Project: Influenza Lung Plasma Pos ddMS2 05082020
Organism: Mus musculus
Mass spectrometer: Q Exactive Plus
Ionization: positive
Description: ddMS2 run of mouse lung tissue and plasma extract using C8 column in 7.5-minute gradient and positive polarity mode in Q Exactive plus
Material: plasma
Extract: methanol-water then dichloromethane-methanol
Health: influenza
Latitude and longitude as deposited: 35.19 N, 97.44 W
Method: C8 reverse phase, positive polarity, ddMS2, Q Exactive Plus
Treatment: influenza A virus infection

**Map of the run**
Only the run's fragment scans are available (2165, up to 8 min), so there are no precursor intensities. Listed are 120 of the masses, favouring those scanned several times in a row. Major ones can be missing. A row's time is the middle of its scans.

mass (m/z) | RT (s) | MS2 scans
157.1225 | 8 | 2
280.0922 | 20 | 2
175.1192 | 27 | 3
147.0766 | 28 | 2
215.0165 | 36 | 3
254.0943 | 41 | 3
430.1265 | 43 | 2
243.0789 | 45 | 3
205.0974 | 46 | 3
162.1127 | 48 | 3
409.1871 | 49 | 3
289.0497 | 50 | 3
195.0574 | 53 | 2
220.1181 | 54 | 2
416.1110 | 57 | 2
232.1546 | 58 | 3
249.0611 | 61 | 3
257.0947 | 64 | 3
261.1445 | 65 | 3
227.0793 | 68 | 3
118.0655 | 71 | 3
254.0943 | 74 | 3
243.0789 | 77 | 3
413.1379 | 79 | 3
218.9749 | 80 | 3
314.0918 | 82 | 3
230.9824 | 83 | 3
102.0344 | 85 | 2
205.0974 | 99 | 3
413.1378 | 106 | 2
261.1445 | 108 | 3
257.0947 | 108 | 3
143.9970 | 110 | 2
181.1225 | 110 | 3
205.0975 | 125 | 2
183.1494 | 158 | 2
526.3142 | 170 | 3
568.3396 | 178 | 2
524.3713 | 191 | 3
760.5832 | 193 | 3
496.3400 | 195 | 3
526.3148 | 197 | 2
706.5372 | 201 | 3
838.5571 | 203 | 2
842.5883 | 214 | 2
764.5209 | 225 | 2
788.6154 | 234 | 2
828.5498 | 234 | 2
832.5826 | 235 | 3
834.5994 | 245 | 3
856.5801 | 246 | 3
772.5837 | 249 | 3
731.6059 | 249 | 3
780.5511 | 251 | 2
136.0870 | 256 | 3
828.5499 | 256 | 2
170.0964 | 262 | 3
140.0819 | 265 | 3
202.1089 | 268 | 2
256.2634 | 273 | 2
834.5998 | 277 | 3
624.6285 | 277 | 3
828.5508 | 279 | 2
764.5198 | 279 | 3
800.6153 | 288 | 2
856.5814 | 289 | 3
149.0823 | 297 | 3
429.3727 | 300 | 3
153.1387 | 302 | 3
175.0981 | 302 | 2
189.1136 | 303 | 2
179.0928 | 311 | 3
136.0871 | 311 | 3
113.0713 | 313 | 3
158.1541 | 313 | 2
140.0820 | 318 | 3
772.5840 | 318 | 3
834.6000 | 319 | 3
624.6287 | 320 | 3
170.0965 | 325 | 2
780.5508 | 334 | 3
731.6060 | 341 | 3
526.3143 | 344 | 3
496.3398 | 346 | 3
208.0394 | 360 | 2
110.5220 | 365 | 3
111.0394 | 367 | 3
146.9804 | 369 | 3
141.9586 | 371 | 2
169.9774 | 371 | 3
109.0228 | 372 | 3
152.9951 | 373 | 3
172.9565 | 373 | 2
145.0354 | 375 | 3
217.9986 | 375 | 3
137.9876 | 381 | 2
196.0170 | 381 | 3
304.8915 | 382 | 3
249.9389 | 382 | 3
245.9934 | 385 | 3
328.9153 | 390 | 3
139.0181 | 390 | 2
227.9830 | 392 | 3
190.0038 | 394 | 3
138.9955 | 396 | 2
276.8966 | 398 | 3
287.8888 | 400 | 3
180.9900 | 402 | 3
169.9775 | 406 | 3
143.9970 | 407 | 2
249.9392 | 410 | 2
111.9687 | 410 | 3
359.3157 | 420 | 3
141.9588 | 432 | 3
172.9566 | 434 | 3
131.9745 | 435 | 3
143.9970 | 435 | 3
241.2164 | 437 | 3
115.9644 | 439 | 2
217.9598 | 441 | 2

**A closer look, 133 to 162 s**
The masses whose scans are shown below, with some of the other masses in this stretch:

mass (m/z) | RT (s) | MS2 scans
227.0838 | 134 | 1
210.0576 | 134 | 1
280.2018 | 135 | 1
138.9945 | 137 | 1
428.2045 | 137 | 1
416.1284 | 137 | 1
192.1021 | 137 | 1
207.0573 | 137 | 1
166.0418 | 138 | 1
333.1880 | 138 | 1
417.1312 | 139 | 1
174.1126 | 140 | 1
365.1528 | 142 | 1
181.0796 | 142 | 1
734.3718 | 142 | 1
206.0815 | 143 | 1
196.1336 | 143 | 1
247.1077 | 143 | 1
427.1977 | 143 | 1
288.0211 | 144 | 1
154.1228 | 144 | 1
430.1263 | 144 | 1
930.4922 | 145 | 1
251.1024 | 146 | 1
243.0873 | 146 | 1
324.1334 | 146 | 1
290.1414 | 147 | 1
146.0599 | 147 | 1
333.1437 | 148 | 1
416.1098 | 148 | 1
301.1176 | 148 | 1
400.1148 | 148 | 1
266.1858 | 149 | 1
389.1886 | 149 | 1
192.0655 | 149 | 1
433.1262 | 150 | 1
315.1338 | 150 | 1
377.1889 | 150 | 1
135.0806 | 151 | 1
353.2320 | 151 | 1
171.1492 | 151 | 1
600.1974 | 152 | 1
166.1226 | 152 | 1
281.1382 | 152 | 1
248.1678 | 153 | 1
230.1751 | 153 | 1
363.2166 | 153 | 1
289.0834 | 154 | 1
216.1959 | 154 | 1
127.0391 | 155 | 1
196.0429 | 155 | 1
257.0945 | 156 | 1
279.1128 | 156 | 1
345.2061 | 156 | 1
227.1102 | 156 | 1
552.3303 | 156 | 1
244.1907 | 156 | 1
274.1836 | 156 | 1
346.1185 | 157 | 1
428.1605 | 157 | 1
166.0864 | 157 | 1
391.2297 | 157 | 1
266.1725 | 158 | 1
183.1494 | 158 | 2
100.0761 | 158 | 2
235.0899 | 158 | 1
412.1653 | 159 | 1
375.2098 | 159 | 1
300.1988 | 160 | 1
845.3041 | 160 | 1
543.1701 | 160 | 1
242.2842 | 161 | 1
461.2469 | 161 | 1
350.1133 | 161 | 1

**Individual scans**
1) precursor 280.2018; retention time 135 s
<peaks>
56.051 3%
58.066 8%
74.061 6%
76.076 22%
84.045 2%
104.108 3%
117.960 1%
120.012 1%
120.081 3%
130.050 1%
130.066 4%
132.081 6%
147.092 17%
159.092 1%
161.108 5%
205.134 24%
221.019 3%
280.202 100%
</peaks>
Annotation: Tentative formulas, best first: C15H26N3O2+ 0.52. Under C15H26N3O2+: assigned product ions: 205.134 C12H17N2O+, 161.108 C10H13N2+, 147.092 C9H11N2+, 132.081 C9H10N+, 130.066 C9H8N+, 120.081 C8H10N+, 104.108 C5H14NO+, 84.045 C4H6NO+, 76.076 C3H10NO+, 74.061 C3H8NO+, 58.066 C3H8N+, 56.051 C3H6N+.

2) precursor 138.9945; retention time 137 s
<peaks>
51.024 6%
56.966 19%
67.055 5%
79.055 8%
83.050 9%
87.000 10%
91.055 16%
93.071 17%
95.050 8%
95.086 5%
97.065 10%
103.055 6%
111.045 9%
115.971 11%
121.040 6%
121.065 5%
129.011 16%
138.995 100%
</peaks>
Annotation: Tentative composition C7H4ClO+. The call may need more than this one scan.

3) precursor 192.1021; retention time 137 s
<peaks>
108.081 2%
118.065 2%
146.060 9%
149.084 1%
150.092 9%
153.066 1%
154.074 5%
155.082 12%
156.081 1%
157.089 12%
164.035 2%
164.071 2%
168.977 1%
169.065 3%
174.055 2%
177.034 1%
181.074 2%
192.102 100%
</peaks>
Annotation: Ion formula C11H14NO2+; adduct and structure open.
Annotated peaks:
- 108.081: C7H10N+ (loss of C4H4O2)
- 118.065: C8H8N+ (loss of C3H6O2)
- 146.060: C9H8NO+ (loss of C2H6O)
- 150.092: C9H12NO+ (loss of C2H2O)
- 157.089: C11H11N+•
- 164.071: C9H10NO2+ (loss of C2H4)
- 192.102: precursor

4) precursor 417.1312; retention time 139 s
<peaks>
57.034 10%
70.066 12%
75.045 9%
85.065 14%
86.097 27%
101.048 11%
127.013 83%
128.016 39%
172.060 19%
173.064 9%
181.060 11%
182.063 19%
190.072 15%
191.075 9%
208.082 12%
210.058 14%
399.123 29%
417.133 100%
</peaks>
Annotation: Losses from the precursor: H2O to 399.123. Small ions: 86.097 C5H12N+, 85.065 C5H9O+, 75.045 C3H7O2+, 70.066 C4H8N+, 57.034 C3H5O+. Often a marker: 86.097 (leucine or isoleucine immonium); isomers are possible.

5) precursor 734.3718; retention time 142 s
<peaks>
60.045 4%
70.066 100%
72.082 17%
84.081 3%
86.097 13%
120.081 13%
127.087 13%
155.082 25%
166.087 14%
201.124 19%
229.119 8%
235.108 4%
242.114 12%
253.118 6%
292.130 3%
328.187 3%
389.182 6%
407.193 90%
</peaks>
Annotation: Likely formula C34H51N7O11 ([M+H]+, ion C34H52N7O11+).
Annotated peaks:
- 60.045: C2H6NO+
- 70.066: C4H8N+
- 72.082: C4H10N+
- 86.097: C5H12N+
- 120.081: C8H10N+
- 127.087: C6H11N2O+
- 155.082: C7H11N2O2+
- 166.087: C9H12NO2+
- 201.124: C9H17N2O3+
- 242.114: C8H14N6O3+•
- 389.182: C18H29O9+
- 407.193: C18H31O10+
Structure candidates for C34H51N7O11 [M+H]+, most likely first:
- CC(C)CC(NC(=O)C(N)CC(=O)O)C(=O)NC(C(=O)N1CCCC1C(=O)NCC(=O)NC(CO)C(=O)NC(Cc1ccccc1)C(=O)O)C(C)C (in silico) 0.07
- CCC(C)C(NC(=O)C(N)CC(=O)O)C(=O)NC(C(=O)N1CCCC1C(=O)NCC(=O)NC(CO)C(=O)NC(Cc1ccccc1)C(=O)O)C(C)C (in silico) 0.03
- other 0.90

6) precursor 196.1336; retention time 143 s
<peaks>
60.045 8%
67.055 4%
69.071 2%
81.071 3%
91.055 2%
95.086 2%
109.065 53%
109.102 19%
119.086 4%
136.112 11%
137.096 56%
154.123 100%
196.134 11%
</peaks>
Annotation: Ion formula C11H18NO2+; adduct and structure open.
Annotated peaks:
- 60.045: C2H6NO+
- 109.065: C7H9O+ (loss of C4H9NO)
- 109.102: C8H13+ (loss of C3H5NO2)
- 136.112: C9H14N+ (loss of C2H4O2)
- 137.096: C9H13O+ (loss of C2H5NO)
- 154.123: C9H16NO+ (loss of C2H2O)
- 196.134: precursor

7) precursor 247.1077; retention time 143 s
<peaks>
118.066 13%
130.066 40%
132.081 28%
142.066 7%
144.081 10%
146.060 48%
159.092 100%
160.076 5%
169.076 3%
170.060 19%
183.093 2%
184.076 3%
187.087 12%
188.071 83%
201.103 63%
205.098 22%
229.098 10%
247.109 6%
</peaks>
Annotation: [M+H]+, C13H14N2O3, CC(O)=NC(Cc1c[nH]c2ccccc12)C(=O)O, N-Acetyltryptophan [level 2].
Annotated peaks:
- 118.066: C8H8N+ (piece *c1c[nH]c2ccccc12)
- 130.066: C9H8N+ indolylmethyl (quinolinium)
- 132.081: C9H10N+ (piece *Cc1c[nH]c2ccccc12)
- 142.066: C10H8N+
- 144.081: C10H10N+
- 146.060: C9H8NO+
- 159.092: C10H11N2+ tryptophan immonium
- 160.076: C10H10NO+ (loss of C3H5NO2)
- 169.076: C11H9N2+ (loss of C2H6O3)
- 170.060: C11H8NO+ (loss of C2H7NO2)
- 183.093: C12H11N2+ (loss of CH2O2 + H2O)
- 184.076: C12H10NO+ (loss of CH5NO2)
- 187.087: C11H11N2O+ (loss of C2H4O2)
- 188.071: C11H10NO2+ (piece *C(Cc1c[nH]c2ccccc12)C(=O)O)
- 201.103: C12H13N2O+ (loss of CH2O2)
- 205.098: C11H13N2O2+ (loss of C2H2O)
- 229.098: C13H13N2O2+ (loss of H2O)
- 247.109: precursor

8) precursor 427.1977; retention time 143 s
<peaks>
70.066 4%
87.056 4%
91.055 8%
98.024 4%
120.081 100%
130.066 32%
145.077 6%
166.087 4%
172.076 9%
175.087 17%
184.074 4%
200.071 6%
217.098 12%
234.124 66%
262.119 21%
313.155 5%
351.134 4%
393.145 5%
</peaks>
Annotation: [M+H]+ of C22H26N4O5; probably Asn-Phe-Phe, NC(=O)CC(N)C(=O)NC(Cc1ccccc1)C(=O)NC(Cc1ccccc1)C(=O)O or a near isomer.
Annotated peaks:
- 70.066: C4H8N+
- 87.056: C3H7N2O+
- 91.055: C7H7+
- 98.024: C4H4NO2+
- 120.081: C8H10N+
- 130.066: C9H8N+
- 145.077: C9H9N2+
- 166.087: C9H12NO2+
- 172.076: C11H10NO+
- 175.087: C10H11N2O+
- 200.071: C12H10NO2+
- 217.098: C12H13N2O2+
- 234.124: C12H16N3O2+
- 262.119: C13H16N3O3+

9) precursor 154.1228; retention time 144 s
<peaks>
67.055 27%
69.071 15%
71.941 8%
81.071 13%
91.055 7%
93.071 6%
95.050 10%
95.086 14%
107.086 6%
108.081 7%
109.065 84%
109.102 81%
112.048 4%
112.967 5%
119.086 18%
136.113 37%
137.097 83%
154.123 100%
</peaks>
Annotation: Ion formula C9H16NO+; adduct and structure open.
Annotated peaks:
- 67.055: C5H7+ (loss of C4H9NO)
- 69.071: C5H9+ (loss of C4H7NO)
- 81.071: C6H9+ (loss of C3H7NO)
- 91.055: C7H7+
- 93.071: C7H9+ (loss of C2H7NO)
- 95.050: C6H7O+ (loss of C3H9N)
- 95.086: C7H11+ (loss of C2H5NO)
- 107.086: C8H11+ (loss of CH5NO)
- 108.081: C7H10N+ (loss of C2H6O)
- 109.065: C7H9O+ (loss of C2H7N)
- 109.102: C8H13+ (loss of CH3NO)
- 119.086: C9H11+ (loss of H2O + NH3)
- 136.113: C9H14N+ (loss of H2O)
- 137.097: C9H13O+ (loss of NH3)
- 154.123: precursor

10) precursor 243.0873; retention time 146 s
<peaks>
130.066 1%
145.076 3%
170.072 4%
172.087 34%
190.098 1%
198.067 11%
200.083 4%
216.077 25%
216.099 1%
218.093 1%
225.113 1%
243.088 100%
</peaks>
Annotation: Putatively lumichrome (C12H10N4O2, [M+H]+): Cc1cc2nc3[nH]c(=O)[nH]c(=O)c3nc2cc1C.
Annotated peaks:
- 130.066: C9H8N+
- 145.076: C9H9N2+ (loss of C3H2N2O2)
- 170.072: C10H8N3+ (loss of C2H3NO2)
- 172.087: C10H10N3+ (loss of C2HNO2)
- 198.067: C11H8N3O+ (loss of CH3NO)
- 200.083: C11H10N3O+ (loss of HNCO)
- 216.077: C11H10N3O2+ (loss of HCN)
- 243.088: precursor

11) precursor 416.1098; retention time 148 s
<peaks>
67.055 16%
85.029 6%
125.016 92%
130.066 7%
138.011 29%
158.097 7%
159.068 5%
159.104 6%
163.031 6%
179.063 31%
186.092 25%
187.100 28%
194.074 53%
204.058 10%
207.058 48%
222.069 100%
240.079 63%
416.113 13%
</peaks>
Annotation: Likely formula C18H22ClNO8 ([M+H]+, ion C18H23ClNO8+).
Annotated peaks:
- 67.055: C5H7+
- 85.029: C4H5O2+
- 125.016: C7H6Cl+
- 130.066: C9H8N+
- 138.011: C7H5ClN+
- 158.097: C11H12N+
- 163.031: C10H8Cl+
- 179.063: C11H12Cl+
- 186.092: C12H12NO+
- 187.100: C12H13NO+•
- 194.074: C11H13ClN+
- 204.058: C12H11ClN+
- 207.058: C12H12ClO+
- 222.069: C12H13ClNO+
- 240.079: C12H15ClNO2+
- 416.113: precursor
Structure candidates for C18H22ClNO8 [M+H]+, most likely first:
- O=C(O)C1OC(ONC2(c3ccccc3Cl)CCCCC2=O)C(O)C(O)C1O (in silico) 0.22
- other 0.78

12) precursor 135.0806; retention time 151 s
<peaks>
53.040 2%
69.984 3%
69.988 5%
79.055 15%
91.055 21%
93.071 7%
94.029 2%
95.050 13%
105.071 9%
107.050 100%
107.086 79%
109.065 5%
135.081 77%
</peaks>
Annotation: Ion formula C9H11O+; adduct and structure open.
Annotated peaks:
- 79.055: C6H7+ (loss of C3H4O)
- 91.055: C7H7+ (loss of C2H4O)
- 93.071: C7H9+ (loss of C2H2O)
- 95.050: C6H7O+ (loss of C3H4)
- 105.071: C8H9+ (loss of CH2O)
- 107.050: C7H7O+ (loss of C2H4)
- 107.086: C8H11+ (loss of CO)
- 109.065: C7H9O+ (loss of C2H2)
- 135.081: precursor

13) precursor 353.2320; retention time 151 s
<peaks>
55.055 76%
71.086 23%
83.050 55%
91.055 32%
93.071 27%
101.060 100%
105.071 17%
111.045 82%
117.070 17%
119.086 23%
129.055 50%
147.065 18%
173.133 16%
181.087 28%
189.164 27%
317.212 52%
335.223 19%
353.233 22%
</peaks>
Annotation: Ion formula C20H33O5+; adduct and structure open.
Annotated peaks:
- 55.055: C4H7+
- 71.086: C5H11+
- 83.050: C5H7O+
- 91.055: C7H7+
- 93.071: C7H9+
- 101.060: C5H9O2+
- 105.071: C8H9+
- 111.045: C6H7O2+
- 117.070: C9H9+
- 119.086: C9H11+
- 129.055: C6H9O3+
- 147.065: C6H11O4+
- 173.133: C13H17+
- 181.087: C10H13O3+
- 189.164: C14H21+
- 317.212: C20H29O3+ (loss of 2 H2O)
- 335.223: C20H31O4+ (loss of H2O)
- 353.233: precursor

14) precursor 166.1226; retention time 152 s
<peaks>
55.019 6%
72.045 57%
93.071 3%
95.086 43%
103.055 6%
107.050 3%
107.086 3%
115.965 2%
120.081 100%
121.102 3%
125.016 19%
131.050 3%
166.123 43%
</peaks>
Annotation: Ion formula C10H16NO+; adduct and structure open.
Annotated peaks:
- 55.019: C3H3O+
- 72.045: C3H6NO+ (loss of C7H10)
- 95.086: C7H11+ (loss of C3H5NO)
- 103.055: C8H7+
- 120.081: C8H10N+ (loss of C2H6O)
- 166.123: precursor

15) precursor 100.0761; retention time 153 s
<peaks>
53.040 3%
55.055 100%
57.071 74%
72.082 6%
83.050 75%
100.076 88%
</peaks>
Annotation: Ion formula C5H10NO+; adduct and structure open.
Annotated peaks:
- 55.055: C4H7+ (loss of CH3NO)
- 57.071: C4H9+ (loss of HNCO)
- 72.082: C4H10N+ (loss of CO)
- 83.050: C5H7O+ (loss of NH3)
- 100.076: precursor

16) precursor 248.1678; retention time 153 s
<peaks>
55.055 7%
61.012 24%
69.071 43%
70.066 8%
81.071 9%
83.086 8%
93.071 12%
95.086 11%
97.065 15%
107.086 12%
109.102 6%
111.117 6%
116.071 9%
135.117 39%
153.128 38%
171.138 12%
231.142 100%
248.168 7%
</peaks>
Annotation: Ion formula C12H26NO2S+; adduct and structure open.
Annotated peaks:
- 55.055: C4H7+
- 61.012: C2H5S+
- 69.071: C5H9+
- 70.066: C4H8N+
- 81.071: C6H9+
- 83.086: C6H11+
- 93.071: C7H9+
- 95.086: C7H11+
- 97.065: C6H9O+
- 107.086: C8H11+
- 109.102: C8H13+
- 111.117: C8H15+
- 116.071: C5H10NO2+
- 135.117: C10H15+
- 153.128: C10H17O+
- 171.138: C10H19O2+ (loss of C2H7NS)
- 231.142: C12H23O2S+ (loss of NH3)
- 248.168: precursor

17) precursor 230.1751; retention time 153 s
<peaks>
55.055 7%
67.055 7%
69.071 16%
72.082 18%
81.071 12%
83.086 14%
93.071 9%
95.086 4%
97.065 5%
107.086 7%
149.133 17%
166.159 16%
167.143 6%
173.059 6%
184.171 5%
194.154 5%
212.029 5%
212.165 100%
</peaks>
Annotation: Likely formula C12H23NO3 ([M+H]+, ion C12H24NO3+).
Annotated peaks:
- 55.055: C4H7+
- 67.055: C5H7+
- 69.071: C5H9+
- 72.082: C4H10N+
- 81.071: C6H9+
- 83.086: C6H11+
- 93.071: C7H9+
- 95.086: C7H11+
- 97.065: C6H9O+
- 107.086: C8H11+
- 149.133: C11H17+
- 166.159: C11H20N+ (loss of CH2O2 + H2O)
- 167.143: C11H19O+ (loss of CH5NO2)
- 184.171: C11H22NO+ (loss of CH2O2)
- 194.154: C12H20NO+ (loss of 2 H2O)
- 212.165: C12H22NO2+ (loss of H2O)

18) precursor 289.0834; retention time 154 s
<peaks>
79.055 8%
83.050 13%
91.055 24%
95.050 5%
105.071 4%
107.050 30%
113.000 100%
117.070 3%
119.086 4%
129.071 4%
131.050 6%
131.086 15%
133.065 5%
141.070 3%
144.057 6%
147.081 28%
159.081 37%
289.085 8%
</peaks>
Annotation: Tentative formulas, best first: C12H18O6P+ 0.72; C17H14NaO3+ 0.10. Top candidate: [M+H]+ of C12H17O6P. Under C12H18O6P+: peaks explained: 159.081 C11H11O+, 147.081 C10H11O+, 133.065 C9H9O+, 131.086 C10H11+, 131.050 C9H7O+, 119.086 C9H11+, 113.000 CH6O4P+, 107.050 C7H7O+, 95.050 C6H7O+, 91.055 C7H7+, 83.050 C5H7O+, 79.055 C6H7+.

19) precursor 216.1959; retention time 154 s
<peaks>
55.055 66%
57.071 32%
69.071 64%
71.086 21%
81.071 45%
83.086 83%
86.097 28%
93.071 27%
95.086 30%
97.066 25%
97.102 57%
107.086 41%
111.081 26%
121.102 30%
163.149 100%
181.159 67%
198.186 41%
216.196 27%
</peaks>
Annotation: Ion formula C12H26NO2+; adduct and structure open.
Annotated peaks:
- 55.055: C4H7+
- 57.071: C4H9+
- 69.071: C5H9+
- 71.086: C5H11+
- 81.071: C6H9+
- 83.086: C6H11+
- 86.097: C5H12N+
- 93.071: C7H9+
- 95.086: C7H11+
- 97.066: C6H9O+
- 97.102: C7H13+
- 107.086: C8H11+
- 111.081: C7H11O+
- 121.102: C9H13+
- 163.149: C12H19+ (loss of 2 H2O + NH3)
- 181.159: C12H21O+ (loss of H2O + NH3)
- 198.186: C12H24NO+ (loss of H2O)
- 216.196: precursor

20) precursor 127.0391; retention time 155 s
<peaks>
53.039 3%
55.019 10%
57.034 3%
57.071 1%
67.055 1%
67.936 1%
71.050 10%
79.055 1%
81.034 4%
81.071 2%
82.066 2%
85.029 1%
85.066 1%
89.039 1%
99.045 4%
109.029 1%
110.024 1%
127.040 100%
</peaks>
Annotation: Ion formula C6H7O3+; adduct and structure open.
Annotated peaks:
- 53.039: C4H5+ (loss of C2H2O3)
- 55.019: C3H3O+ (loss of C3H4O2)
- 57.034: C3H5O+ (loss of C3H2O2)
- 71.050: C4H7O+ (loss of C2O2)
- 81.034: C5H5O+ (loss of CH2O2)
- 85.029: C4H5O2+ (loss of C2H2O)
- 99.045: C5H7O2+ (loss of CO)
- 109.029: C6H5O2+ (loss of H2O)
- 127.040: precursor

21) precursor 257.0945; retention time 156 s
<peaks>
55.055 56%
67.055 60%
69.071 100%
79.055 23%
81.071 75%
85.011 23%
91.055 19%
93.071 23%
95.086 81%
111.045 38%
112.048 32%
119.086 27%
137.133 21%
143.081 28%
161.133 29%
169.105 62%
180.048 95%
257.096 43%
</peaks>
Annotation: Small ions: 161.133 C12H17+, 137.133 C10H17+, 119.086 C9H11+, 111.045 C6H7O2+, 95.086 C7H11+, 93.071 C7H9+, 91.055 C7H7+, 81.071 C6H9+, 79.055 C6H7+, 69.071 C5H9+, 67.055 C5H7+, 55.055 C4H7+. Often a marker: 91.055 (benzyl or tropylium); isomers are possible.

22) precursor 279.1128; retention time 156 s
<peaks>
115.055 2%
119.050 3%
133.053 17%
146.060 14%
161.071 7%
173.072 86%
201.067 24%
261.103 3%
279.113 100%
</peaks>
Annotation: Likely formula C17H14N2O2 ([M+H]+, ion C17H15N2O2+).
Annotated peaks:
- 133.053: C8H7NO+•
- 146.060: C9H8NO+
- 161.071: C9H9N2O+
- 173.072: C10H9N2O+
- 201.067: C11H9N2O2+ (loss of C6H6)
- 279.113: precursor
Structure candidates for C17H14N2O2 [M+H]+, most likely first:
- 3-benzyl-5-(4-hydroxyphenyl)-1H-pyrazin-2-one, O=c1[nH]cc(-c2ccc(O)cc2)nc1Cc1ccccc1 0.15
- other 0.85

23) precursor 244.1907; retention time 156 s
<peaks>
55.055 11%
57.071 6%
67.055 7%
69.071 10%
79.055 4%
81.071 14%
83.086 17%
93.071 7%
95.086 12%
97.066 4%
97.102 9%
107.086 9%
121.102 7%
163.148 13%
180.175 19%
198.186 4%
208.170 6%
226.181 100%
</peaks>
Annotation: Likely formula C13H25NO3 ([M+H]+, ion C13H26NO3+).
Annotated peaks:
- 55.055: C4H7+
- 57.071: C4H9+
- 67.055: C5H7+
- 69.071: C5H9+
- 79.055: C6H7+
- 81.071: C6H9+
- 83.086: C6H11+
- 93.071: C7H9+
- 95.086: C7H11+
- 97.066: C6H9O+
- 97.102: C7H13+
- 107.086: C8H11+
- 121.102: C9H13+
- 163.148: C12H19+
- 180.175: C12H22N+ (loss of CH2O2 + H2O)
- 198.186: C12H24NO+ (loss of CH2O2)
- 208.170: C13H22NO+ (loss of 2 H2O)
- 226.181: C13H24NO2+ (loss of H2O)
Structure candidates for C13H25NO3 [M+H]+, most likely first:
- 13-amino-13-oxotridecanoic acid, NC(=O)CCCCCCCCCCCC(=O)O (in silico) 0.21
- other 0.79

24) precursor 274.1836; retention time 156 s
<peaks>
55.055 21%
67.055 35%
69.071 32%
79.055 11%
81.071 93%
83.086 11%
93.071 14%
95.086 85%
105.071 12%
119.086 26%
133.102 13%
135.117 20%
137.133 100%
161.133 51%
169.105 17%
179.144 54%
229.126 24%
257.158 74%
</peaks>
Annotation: Ion formula C14H28NO2S+; adduct and structure open.
Annotated peaks:
- 55.055: C4H7+
- 67.055: C5H7+
- 69.071: C5H9+
- 79.055: C6H7+
- 81.071: C6H9+
- 83.086: C6H11+
- 93.071: C7H9+
- 95.086: C7H11+
- 105.071: C8H9+
- 119.086: C9H11+
- 133.102: C10H13+
- 135.117: C10H15+
- 137.133: C10H17+
- 161.133: C12H17+
- 169.105: C10H17S+
- 179.144: C12H19O+
- 229.126: C12H21O2S+ (loss of C2H7N)
- 257.158: C14H25O2S+ (loss of NH3)

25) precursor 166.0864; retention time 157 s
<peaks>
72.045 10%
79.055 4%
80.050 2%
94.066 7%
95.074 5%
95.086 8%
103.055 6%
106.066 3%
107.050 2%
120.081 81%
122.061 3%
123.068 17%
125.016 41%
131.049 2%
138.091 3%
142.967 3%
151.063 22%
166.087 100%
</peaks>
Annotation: Likely formula C9H11NO2 ([M+H]+, ion C9H12NO2+).
Annotated peaks:
- 72.045: C3H6NO+ (loss of C6H6O)
- 79.055: C6H7+ (loss of C3H5NO2)
- 94.066: C6H8N+ (loss of C3H4O2)
- 95.086: C7H11+ (loss of C2HNO2)
- 103.055: C8H7+ (loss of CH5NO2)
- 120.081: C8H10N+ (loss of CH2O2)
- 122.061: C7H8NO+ (loss of C2H4O)
- 123.068: C7H9NO+•
- 151.063: C8H9NO2+•
- 166.087: precursor

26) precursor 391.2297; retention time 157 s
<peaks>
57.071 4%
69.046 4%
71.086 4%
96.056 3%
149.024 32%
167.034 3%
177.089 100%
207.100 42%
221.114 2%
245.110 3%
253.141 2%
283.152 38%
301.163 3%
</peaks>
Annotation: Putatively Hexa(methoxymethyl)melamine (C15H30N6O6, [M+H]+): COCN(COC)c1nc(N(COC)COC)nc(N(COC)COC)n1.
Annotated peaks:
- 69.046: C3H5N2+
- 96.056: C4H6N3+
- 253.141: C9H21N2O6+
- 301.163: C11H21N6O4+ (loss of C4H10O2)

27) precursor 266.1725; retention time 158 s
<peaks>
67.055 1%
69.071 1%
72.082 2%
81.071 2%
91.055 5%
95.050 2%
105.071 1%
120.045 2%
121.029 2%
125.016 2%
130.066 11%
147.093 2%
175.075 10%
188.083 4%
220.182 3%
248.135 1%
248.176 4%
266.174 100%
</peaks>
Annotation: Elutes with scan 23, and the two masses fit one molecule, C13H25NO3, as [M+H]+ there and [M+Na]+ here. So this ion is probably C13H25NNaO3+.

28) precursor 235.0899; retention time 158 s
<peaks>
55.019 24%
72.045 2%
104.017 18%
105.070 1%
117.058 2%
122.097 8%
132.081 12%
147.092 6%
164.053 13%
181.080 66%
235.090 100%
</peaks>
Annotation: Likely formula C12H14N2OS ([M+H]+, ion C12H15N2OS+).
Annotated peaks:
- 55.019: C3H3O+
- 104.017: C3H6NOS+
- 122.097: C8H12N+
- 132.081: C9H10N+
- 147.092: C9H11N2+ (loss of C3H4OS)
- 164.053: C9H10NS+ (loss of C3H5NO)
- 181.080: C9H13N2S+ (loss of C3H2O)
- 235.090: precursor
Structure candidates for C12H14N2OS [M+H]+, most likely first:
- 2-(2,6-dimethylphenyl)imino-1,3-thiazinan-4-one, Cc1cccc(C)c1N=C1NC(=O)CCS1 0.49
- 2-(2,4-dimethylphenyl)imino-1,3-thiazinan-4-one, Cc1ccc(N=C2NC(=O)CCS2)c(C)c1 0.13
- other 0.38

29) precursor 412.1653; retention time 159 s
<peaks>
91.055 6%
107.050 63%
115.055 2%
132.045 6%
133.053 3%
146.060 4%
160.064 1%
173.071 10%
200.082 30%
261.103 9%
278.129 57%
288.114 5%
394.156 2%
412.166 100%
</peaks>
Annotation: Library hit: Coelenteramide; C25H21N3O3; [M+H]+; OC(Cc1ccc(O)cc1)=Nc1ncc(-c2ccc(O)cc2)nc1Cc1ccccc1.
Annotated peaks:
- 91.055: C7H7+ benzyl/tropylium
- 107.050: C7H7O+ hydroxybenzyl
- 200.082: C11H10N3O+
- 288.114: C18H14N3O+
- 412.166: precursor

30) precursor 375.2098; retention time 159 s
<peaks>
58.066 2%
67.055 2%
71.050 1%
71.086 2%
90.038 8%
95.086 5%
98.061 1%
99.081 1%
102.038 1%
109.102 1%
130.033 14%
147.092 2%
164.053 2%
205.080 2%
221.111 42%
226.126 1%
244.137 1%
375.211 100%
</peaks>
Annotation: Level 4: C21H30N2O2S | [M+H]+.
Annotated peaks:
- 58.066: C3H8N+
- 67.055: C5H7+
- 71.086: C5H11+
- 90.038: C3H8NS+
- 95.086: C7H11+
- 130.033: C5H8NOS+
- 147.092: C9H11N2+
- 164.053: C9H10NS+
- 205.080: C11H13N2S+
- 221.111: C12H17N2S+
- 375.211: precursor

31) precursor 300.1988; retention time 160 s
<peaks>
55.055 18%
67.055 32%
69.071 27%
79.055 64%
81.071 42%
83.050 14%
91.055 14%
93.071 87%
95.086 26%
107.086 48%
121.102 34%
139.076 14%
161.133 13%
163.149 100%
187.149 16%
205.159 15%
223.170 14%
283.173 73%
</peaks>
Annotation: Ion formula C16H30NO2S+; adduct and structure open.
Annotated peaks:
- 55.055: C4H7+
- 67.055: C5H7+
- 69.071: C5H9+
- 79.055: C6H7+
- 81.071: C6H9+
- 83.050: C5H7O+
- 91.055: C7H7+
- 93.071: C7H9+
- 95.086: C7H11+
- 107.086: C8H11+
- 121.102: C9H13+
- 139.076: C8H11O2+
- 161.133: C12H17+
- 163.149: C12H19+
- 187.149: C14H19+
- 205.159: C14H21O+
- 223.170: C14H23O2+ (loss of C2H7NS)
- 283.173: C16H27O2S+ (loss of NH3)

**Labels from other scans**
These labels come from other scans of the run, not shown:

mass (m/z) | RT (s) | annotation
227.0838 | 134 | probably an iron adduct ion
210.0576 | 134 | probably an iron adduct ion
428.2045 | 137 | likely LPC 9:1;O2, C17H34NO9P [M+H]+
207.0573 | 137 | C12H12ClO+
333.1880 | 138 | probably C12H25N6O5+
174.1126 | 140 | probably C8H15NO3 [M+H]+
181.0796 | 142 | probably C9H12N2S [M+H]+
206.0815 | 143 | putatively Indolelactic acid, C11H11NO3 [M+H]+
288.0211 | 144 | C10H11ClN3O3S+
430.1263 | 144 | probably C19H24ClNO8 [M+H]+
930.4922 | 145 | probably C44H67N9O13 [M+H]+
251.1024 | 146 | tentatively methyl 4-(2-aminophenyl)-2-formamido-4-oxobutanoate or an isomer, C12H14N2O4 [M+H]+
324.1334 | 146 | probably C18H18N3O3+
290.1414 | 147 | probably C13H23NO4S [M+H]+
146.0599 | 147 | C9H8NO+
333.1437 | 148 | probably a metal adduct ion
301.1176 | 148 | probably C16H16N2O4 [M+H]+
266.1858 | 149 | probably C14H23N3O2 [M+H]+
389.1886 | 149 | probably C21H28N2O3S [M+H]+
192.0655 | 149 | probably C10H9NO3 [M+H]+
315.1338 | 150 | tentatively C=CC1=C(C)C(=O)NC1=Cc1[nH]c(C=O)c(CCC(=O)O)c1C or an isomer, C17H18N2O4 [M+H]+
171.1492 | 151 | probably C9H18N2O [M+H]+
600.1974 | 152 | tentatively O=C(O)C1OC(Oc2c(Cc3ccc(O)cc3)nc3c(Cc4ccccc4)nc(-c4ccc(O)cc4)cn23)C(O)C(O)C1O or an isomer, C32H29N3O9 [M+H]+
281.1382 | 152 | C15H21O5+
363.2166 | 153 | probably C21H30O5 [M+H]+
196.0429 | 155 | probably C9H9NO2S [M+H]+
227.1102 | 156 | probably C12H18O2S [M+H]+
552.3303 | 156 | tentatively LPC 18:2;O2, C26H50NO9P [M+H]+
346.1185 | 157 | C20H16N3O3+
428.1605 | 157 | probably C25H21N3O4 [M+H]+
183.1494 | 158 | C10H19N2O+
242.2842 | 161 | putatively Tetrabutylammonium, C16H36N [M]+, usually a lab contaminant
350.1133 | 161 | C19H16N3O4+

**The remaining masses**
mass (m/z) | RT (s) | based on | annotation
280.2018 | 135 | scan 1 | unknown
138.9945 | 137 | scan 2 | tentatively C7H4ClO+
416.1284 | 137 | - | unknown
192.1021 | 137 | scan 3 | C11H14NO2+
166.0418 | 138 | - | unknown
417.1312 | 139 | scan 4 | unknown
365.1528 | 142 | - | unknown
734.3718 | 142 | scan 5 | probably C34H51N7O11 [M+H]+
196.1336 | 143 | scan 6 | C11H18NO2+
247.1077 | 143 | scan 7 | putatively N-Acetyltryptophan, C13H14N2O3 [M+H]+
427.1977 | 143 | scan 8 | likely Asn-Phe-Phe or an isomer, C22H26N4O5 [M+H]+
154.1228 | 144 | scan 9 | C9H16NO+
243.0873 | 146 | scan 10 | putatively lumichrome, C12H10N4O2 [M+H]+
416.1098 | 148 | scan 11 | probably C18H22ClNO8 [M+H]+
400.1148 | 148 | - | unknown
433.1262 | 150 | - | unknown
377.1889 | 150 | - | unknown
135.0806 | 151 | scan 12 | C9H11O+
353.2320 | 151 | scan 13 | C20H33O5+
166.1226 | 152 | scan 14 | C10H16NO+
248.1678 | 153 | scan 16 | C12H26NO2S+
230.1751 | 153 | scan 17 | probably C12H23NO3 [M+H]+
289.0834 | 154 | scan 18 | unknown
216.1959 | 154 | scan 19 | C12H26NO2+
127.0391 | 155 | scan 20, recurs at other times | C6H7O3+ (perhaps background, or a peak's tail)
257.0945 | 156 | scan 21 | unknown
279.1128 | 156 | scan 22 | probably C17H14N2O2 [M+H]+
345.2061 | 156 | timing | probably [M+H-H2O]+ of the molecule that gives 363.2166 (C21H30O5)
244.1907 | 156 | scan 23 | probably C13H25NO3 [M+H]+
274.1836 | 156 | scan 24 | C14H28NO2S+
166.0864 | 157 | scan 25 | probably C9H11NO2 [M+H]+
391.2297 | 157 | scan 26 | putatively Hexa(methoxymethyl)melamine, C15H30N6O6 [M+H]+, usually a lab contaminant
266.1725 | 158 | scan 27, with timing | probably [M+Na]+ of the molecule that gives 244.1907 (C13H25NO3)
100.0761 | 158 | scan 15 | C5H10NO+
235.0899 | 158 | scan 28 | probably C12H14N2OS [M+H]+
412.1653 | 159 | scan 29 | putatively Coelenteramide, C25H21N3O3 [M+H]+
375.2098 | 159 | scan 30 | probably C21H30N2O2S [M+H]+
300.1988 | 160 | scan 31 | C16H30NO2S+
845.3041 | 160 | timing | probably [2M+Na]+ of the molecule that gives 412.1653 (putatively Coelenteramide)
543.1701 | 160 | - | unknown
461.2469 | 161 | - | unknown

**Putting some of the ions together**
- At 153 s, 2 masses probably come from one molecule, C21H30O5: 363.2166 [M+H]+ and 345.2061 [M+H-H2O]+.
- At 156 s, 2 masses probably come from one molecule, C13H25NO3: 244.1907 [M+H]+ and 266.1725 [M+Na]+.
- At 159 s, 2 masses probably come from one molecule, putatively Coelenteramide (C25H21N3O3): 412.1653 [M+H]+ and 845.3041 [2M+Na]+.